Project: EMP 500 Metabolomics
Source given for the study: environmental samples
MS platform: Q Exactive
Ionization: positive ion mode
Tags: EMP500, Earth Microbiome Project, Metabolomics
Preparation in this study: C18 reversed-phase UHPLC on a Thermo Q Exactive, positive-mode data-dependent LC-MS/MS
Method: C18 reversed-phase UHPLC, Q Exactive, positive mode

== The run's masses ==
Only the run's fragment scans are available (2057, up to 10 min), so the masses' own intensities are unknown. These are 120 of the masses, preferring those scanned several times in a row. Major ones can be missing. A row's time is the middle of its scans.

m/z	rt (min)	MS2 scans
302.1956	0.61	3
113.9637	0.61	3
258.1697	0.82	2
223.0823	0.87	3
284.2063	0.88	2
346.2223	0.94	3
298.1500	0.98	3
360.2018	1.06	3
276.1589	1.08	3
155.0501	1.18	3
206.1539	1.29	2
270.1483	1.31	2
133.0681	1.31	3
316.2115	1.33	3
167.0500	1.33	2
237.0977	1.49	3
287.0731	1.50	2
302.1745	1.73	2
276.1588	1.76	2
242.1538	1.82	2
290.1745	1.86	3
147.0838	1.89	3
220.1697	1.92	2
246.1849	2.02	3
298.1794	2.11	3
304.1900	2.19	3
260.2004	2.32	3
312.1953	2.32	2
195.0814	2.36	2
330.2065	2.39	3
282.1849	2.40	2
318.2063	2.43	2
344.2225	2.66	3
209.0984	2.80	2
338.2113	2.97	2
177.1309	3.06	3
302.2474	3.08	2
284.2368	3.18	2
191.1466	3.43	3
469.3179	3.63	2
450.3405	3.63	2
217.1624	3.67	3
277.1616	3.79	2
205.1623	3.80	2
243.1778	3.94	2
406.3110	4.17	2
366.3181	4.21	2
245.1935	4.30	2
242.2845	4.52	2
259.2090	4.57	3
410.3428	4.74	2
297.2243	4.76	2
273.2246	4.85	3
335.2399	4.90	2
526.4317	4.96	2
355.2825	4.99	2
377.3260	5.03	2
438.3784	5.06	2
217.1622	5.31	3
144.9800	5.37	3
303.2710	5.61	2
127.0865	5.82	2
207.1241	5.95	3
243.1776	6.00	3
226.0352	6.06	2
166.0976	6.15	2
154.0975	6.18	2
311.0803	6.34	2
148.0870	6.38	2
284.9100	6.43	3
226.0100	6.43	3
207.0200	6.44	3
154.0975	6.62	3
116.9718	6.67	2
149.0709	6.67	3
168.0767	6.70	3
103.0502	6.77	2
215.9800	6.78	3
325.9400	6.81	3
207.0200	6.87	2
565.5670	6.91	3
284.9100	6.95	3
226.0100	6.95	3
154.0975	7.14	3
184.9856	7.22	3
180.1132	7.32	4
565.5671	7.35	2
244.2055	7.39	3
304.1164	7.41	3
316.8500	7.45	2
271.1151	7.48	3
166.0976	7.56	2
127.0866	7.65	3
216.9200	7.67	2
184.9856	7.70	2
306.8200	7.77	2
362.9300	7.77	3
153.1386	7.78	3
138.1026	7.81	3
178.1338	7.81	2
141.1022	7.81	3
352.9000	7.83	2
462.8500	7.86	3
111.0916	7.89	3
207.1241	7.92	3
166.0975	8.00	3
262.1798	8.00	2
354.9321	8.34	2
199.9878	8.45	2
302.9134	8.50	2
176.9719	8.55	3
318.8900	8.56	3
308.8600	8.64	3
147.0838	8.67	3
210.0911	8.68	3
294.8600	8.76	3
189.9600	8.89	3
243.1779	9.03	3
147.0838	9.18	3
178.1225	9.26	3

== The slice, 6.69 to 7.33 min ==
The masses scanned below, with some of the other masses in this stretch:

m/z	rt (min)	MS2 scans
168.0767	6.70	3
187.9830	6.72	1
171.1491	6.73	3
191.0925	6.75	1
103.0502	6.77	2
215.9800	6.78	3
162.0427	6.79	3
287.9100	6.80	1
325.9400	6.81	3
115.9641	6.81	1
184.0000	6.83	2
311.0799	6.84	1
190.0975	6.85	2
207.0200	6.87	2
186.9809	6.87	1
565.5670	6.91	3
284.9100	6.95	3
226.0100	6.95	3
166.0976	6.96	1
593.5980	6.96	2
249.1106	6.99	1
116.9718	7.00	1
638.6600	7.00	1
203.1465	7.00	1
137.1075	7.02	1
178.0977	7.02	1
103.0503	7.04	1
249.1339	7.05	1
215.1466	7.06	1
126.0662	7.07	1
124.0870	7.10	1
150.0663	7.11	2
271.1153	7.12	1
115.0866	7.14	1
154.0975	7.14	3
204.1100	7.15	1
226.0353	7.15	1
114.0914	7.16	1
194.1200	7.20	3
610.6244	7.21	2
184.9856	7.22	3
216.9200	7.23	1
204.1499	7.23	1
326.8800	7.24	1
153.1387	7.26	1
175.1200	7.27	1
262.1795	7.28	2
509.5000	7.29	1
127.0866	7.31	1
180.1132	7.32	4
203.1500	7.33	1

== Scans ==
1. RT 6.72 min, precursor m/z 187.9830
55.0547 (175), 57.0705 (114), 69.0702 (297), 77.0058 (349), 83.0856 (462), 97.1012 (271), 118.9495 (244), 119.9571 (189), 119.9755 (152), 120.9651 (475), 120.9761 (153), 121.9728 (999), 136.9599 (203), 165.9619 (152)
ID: Tentative composition C6H6NO2S2+.

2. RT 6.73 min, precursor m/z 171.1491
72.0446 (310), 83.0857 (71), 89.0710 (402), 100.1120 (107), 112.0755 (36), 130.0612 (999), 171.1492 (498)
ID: C9H19N2O+; most likely C9H18N2O as [M+H]+. No structure assigned.

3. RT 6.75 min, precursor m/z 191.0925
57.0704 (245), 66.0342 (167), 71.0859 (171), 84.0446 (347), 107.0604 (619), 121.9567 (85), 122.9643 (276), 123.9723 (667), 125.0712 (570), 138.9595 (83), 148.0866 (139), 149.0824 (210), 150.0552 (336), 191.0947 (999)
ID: Mass differences fit C2H2O to 149.0824, HNCO to 148.0866. By mass alone: 148.0866 C8H10N3+, 107.0604 C6H7N2+, 84.0446 C4H6NO+, 71.0859 C5H11+, 66.0342 C4H4N+, 57.0704 C4H9+. Often a marker: 84.0446 (glutamate or glutamine fragment); isomers are possible.

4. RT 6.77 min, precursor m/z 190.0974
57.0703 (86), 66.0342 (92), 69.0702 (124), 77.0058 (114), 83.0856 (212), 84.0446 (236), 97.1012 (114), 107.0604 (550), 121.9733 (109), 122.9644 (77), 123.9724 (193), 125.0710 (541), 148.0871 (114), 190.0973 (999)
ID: C10H12N3O+; most likely C10H11N3O as [M+H]+. No structure assigned. Confidence 0.89.
Candidates for C10H11N3O [M+H]+, with the chance of each: Cc1cc(C)n2c(=O)cc(C)nc2n1 (in silico) (0.16); other (0.84)
Assigned peaks: m/z 57.0703 C4H9+; m/z 66.0342 C4H4N+; m/z 69.0702 C5H9+; m/z 84.0446 C4H6NO+; m/z 107.0604 C6H7N2+ (C4H5NO lost); m/z 125.0710 C6H9N2O+ (C4H3N lost); m/z 148.0871 C8H10N3+ (C2H2O lost); m/z 190.0973 C10H12N3O+ precursor

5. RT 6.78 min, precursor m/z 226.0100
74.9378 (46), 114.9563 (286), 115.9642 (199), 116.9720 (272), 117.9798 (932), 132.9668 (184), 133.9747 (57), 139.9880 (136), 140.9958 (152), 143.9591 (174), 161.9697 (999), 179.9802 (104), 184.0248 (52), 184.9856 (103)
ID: Reads as inorganic or metal-containing ion. Confidence 0.80.

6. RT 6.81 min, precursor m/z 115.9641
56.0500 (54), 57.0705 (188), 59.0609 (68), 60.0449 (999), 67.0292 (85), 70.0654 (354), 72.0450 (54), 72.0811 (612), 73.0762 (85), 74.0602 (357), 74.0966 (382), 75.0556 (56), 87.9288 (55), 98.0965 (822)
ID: No confident match or formula.

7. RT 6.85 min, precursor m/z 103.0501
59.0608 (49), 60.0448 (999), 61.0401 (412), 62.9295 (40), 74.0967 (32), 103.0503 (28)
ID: Likely Acetylurea, CC(=O)NC(N)=O (C3H6N2O2, [M+H]+). Confidence 0.80.
Candidates for C3H6N2O2 [M+H]+, with the chance of each: Acetylurea, CC(=O)NC(N)=O (0.80); other (0.20)
Assigned peaks: m/z 59.0608 C2H7N2+ (CO2 lost); m/z 60.0448 C2H6NO+ (HNCO lost); m/z 103.0503 C3H7N2O2+ precursor

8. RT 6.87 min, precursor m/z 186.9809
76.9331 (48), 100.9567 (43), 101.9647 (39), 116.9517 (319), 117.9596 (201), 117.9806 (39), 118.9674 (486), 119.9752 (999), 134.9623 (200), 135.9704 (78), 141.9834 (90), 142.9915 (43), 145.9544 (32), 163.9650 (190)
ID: Reads as inorganic or metal-containing ion. Confidence 0.80.

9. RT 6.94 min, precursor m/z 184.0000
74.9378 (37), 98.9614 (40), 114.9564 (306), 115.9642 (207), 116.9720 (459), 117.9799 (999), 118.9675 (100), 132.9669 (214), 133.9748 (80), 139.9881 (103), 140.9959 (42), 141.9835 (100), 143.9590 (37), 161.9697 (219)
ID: Reads as inorganic or metal-containing ion. Confidence 0.80.

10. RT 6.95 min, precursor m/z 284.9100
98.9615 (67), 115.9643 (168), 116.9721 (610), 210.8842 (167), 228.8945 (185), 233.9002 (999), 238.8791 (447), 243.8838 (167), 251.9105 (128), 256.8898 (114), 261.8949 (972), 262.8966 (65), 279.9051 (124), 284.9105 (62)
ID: Reads as inorganic or metal-containing ion. Confidence 0.80.

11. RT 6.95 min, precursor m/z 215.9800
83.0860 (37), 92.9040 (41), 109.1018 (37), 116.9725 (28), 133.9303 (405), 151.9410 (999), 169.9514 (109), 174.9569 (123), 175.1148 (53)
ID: Reads as inorganic or metal-containing ion. Confidence 0.80.

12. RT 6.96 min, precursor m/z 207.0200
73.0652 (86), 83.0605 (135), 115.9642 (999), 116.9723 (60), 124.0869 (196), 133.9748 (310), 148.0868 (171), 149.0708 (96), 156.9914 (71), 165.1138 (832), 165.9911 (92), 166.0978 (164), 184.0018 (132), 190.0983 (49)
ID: No confident match or formula.

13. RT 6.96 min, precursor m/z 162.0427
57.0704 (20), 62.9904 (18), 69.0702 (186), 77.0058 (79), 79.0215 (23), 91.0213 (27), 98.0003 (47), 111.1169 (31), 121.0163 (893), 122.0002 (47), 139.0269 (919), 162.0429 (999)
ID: Reads as calcium adduct ion (CaC2H10N4O2+). Confidence 0.67.

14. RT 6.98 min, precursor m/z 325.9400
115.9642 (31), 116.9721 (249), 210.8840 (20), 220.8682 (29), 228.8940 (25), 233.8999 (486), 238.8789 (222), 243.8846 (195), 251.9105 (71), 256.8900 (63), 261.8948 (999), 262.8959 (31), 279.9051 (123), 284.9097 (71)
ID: Reads as inorganic or metal-containing ion. Confidence 0.80.

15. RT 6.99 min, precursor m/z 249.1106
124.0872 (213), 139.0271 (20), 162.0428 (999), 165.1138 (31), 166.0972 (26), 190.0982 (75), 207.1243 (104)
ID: Candidate ion formulas, none certain: C8H18N4O3P+ 0.12.

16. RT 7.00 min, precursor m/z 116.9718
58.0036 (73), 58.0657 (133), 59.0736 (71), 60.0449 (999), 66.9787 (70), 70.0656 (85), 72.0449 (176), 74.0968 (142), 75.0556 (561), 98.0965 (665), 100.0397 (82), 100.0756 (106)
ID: No annotation.

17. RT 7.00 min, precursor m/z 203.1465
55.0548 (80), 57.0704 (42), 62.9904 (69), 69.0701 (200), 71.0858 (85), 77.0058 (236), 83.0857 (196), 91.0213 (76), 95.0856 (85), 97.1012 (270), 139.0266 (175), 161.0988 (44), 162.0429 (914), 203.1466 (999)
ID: Tentative composition C11H23OS+.

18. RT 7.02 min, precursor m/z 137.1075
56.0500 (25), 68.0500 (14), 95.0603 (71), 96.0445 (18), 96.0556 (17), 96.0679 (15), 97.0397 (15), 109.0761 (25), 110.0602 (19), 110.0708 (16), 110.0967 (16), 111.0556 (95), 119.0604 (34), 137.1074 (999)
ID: The ion is C8H13N2+.

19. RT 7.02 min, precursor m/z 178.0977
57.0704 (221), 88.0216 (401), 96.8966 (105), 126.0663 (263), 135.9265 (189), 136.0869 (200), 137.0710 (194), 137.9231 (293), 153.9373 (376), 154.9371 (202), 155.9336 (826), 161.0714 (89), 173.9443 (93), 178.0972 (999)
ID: Tentative composition C9H12N3O+.

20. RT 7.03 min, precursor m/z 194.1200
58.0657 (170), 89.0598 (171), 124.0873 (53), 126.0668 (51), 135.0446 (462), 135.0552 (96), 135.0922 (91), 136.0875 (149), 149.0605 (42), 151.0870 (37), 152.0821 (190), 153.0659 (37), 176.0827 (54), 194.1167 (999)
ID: C11H16NO2+; most likely C11H15NO2 as [M+H]+. No structure assigned. Confidence 0.85.
Assigned peaks: m/z 58.0657 C3H8N+; m/z 135.0446 C8H7O2+ (C3H9N lost); m/z 136.0875 C9H12O+•; m/z 149.0605 C9H9O2+ (C2H7N lost); m/z 176.0827 C11H12O2+•; m/z 194.1167 C11H16NO2+ precursor

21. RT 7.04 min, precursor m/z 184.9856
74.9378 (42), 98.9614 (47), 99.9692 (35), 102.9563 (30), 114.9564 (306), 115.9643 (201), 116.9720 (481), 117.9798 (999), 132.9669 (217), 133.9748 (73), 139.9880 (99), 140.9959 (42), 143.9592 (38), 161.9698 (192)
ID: Reads as inorganic or metal-containing ion. Confidence 0.80.

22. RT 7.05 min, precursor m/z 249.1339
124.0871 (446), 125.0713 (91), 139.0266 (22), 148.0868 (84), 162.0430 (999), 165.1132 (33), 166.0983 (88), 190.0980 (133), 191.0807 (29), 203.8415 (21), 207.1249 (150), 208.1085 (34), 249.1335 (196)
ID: Tentative composition C12H17N4O2+. This ion alone may not settle the call. Confidence 0.55.
Assigned peaks: m/z 124.0871 C6H10N3+; m/z 125.0713 C6H9N2O+; m/z 148.0868 C8H10N3+; m/z 162.0430 C8H6N2O2+•; m/z 166.0983 C8H12N3O+ (C4H5NO lost); m/z 190.0980 C10H12N3O+ (C2H5NO lost); m/z 207.1249 C10H15N4O+ (C2H2O lost); m/z 249.1335 C12H17N4O2+ precursor

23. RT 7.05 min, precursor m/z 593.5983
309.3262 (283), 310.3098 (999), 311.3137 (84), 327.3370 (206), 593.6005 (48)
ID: Likely CCCCCCCCCCCCCCCCCC(=O)NCCNC(=O)CCCCCCCCCCCCCCCCC or a close isomer (C38H76N2O2, [M+H]+). Confidence 0.75. Class: Fatty Acyls.
Assigned peaks: m/z 309.3262 C20H41N2+; m/z 310.3098 C20H40NO+; m/z 327.3370 C20H43N2O+; m/z 593.6005 C38H77N2O2+ precursor

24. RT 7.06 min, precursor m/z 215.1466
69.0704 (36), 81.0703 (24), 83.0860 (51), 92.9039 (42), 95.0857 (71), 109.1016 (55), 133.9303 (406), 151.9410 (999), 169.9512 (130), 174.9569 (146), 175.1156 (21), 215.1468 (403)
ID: Tentative composition C12H23OS+. The call may need more than this one scan. Some main peaks are unassigned, so the spectrum may be mixed.

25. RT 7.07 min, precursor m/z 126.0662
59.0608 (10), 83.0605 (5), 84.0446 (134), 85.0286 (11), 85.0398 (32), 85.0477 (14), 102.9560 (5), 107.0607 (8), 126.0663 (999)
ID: Tentatively 2-amino-4-hydroxy-6-methylpyrimidine, Cc1cc(O)nc(N)n1 (C5H7N3O, [M+H]+). Confidence 0.69. Class: Diazines.
Candidates for C5H7N3O [M+H]+, with the chance of each: 2-amino-4-hydroxy-6-methylpyrimidine, Cc1cc(O)nc(N)n1 (0.69); other (0.31)
Assigned peaks: m/z 59.0608 C2H7N2+ (C3HNO lost); m/z 84.0446 C4H6NO+ (CH2N2 lost); m/z 85.0398 C3H5N2O+ (C2H3N lost); m/z 126.0663 C5H8N3O+ precursor

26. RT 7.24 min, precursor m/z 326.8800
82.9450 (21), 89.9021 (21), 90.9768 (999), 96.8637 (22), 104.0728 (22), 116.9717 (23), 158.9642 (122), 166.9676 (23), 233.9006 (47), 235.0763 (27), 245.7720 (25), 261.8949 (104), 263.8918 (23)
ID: Reads as inorganic or metal-containing ion. Confidence 0.80.

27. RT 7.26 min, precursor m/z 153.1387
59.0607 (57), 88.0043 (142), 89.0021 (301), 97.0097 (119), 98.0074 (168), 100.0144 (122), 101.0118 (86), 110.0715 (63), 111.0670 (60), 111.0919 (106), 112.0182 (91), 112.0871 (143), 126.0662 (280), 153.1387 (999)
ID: Tentative composition C9H17N2+. A better scan would help confirm this.

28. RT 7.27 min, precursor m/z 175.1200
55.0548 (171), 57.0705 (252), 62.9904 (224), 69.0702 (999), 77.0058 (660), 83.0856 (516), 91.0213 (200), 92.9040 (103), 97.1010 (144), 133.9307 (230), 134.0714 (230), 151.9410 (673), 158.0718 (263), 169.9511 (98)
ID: By mass alone: 97.1010 C7H13+, 83.0856 C6H11+, 69.0702 C5H9+, 57.0705 C4H9+, 55.0548 C4H7+.

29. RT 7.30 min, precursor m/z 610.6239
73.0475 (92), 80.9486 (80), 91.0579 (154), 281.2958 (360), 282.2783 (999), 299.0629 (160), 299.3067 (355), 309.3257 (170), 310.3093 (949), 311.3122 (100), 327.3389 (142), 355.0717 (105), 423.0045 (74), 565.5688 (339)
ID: Tentative composition C38H80N3O2+. This ion alone may not settle the call. Confidence 0.90.
Assigned peaks: m/z 281.2958 C18H37N2+; m/z 282.2783 C18H36NO+; m/z 299.3067 C18H39N2O+; m/z 309.3257 C20H41N2+; m/z 310.3093 C20H40NO+; m/z 327.3389 C20H43N2O+; m/z 565.5688 C36H73N2O2+ (C2H7N lost)

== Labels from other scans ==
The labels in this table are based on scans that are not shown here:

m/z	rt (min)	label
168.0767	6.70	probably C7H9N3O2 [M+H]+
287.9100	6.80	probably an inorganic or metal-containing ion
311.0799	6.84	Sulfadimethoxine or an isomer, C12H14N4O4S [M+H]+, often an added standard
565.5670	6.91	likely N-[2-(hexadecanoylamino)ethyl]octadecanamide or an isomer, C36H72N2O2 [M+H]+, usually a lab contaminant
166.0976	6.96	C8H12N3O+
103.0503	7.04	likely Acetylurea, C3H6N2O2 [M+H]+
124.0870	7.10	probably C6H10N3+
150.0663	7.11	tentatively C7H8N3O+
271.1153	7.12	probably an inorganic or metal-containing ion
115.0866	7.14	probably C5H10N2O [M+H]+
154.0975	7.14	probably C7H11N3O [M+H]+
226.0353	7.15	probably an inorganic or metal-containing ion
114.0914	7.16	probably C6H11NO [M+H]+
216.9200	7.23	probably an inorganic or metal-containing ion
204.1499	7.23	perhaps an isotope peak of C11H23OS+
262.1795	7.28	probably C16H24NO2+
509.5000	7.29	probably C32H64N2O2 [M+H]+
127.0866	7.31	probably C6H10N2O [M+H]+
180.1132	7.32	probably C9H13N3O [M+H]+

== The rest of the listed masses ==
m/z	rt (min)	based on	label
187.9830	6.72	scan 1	tentatively C6H6NO2S2+
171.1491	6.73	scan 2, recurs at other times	probably C9H18N2O [M+H]+ (perhaps background, or a peak's tail)
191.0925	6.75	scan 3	unassigned
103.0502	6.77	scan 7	likely Acetylurea, C3H6N2O2 [M+H]+
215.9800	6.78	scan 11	probably an inorganic or metal-containing ion
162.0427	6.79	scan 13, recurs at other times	probably a calcium adduct ion (perhaps background, or a peak's tail)
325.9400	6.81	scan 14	probably an inorganic or metal-containing ion
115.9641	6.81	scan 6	unassigned
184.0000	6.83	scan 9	probably an inorganic or metal-containing ion
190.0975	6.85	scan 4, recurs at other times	probably C10H11N3O [M+H]+ (perhaps background, or a peak's tail)
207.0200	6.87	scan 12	unassigned
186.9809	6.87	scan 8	probably an inorganic or metal-containing ion
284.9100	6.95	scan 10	probably an inorganic or metal-containing ion
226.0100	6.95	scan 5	probably an inorganic or metal-containing ion
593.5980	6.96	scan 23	likely CCCCCCCCCCCCCCCCCC(=O)NCCNC(=O)CCCCCCCCCCCCCCCCC or an isomer, C38H76N2O2 [M+H]+, usually a lab contaminant
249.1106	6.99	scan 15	unassigned
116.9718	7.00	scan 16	unassigned
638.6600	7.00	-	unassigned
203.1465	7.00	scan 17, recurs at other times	tentatively C11H23OS+ (perhaps background, or a peak's tail)
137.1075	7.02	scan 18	probably C8H13N2+
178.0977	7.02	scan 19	tentatively C9H12N3O+
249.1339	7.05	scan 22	tentatively C12H17N4O2+
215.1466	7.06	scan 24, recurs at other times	tentatively C12H23OS+ (the spectrum may be mixed) (perhaps background, or a peak's tail)
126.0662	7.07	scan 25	tentatively 2-amino-4-hydroxy-6-methylpyrimidine, C5H7N3O [M+H]+
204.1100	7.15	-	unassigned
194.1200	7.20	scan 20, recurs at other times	probably C11H15NO2 [M+H]+ (perhaps background, or a peak's tail)
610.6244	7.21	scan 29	tentatively C38H80N3O2+
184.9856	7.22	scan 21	probably an inorganic or metal-containing ion
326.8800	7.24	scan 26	probably an inorganic or metal-containing ion
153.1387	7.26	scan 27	tentatively C9H17N2+
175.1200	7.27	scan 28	unassigned
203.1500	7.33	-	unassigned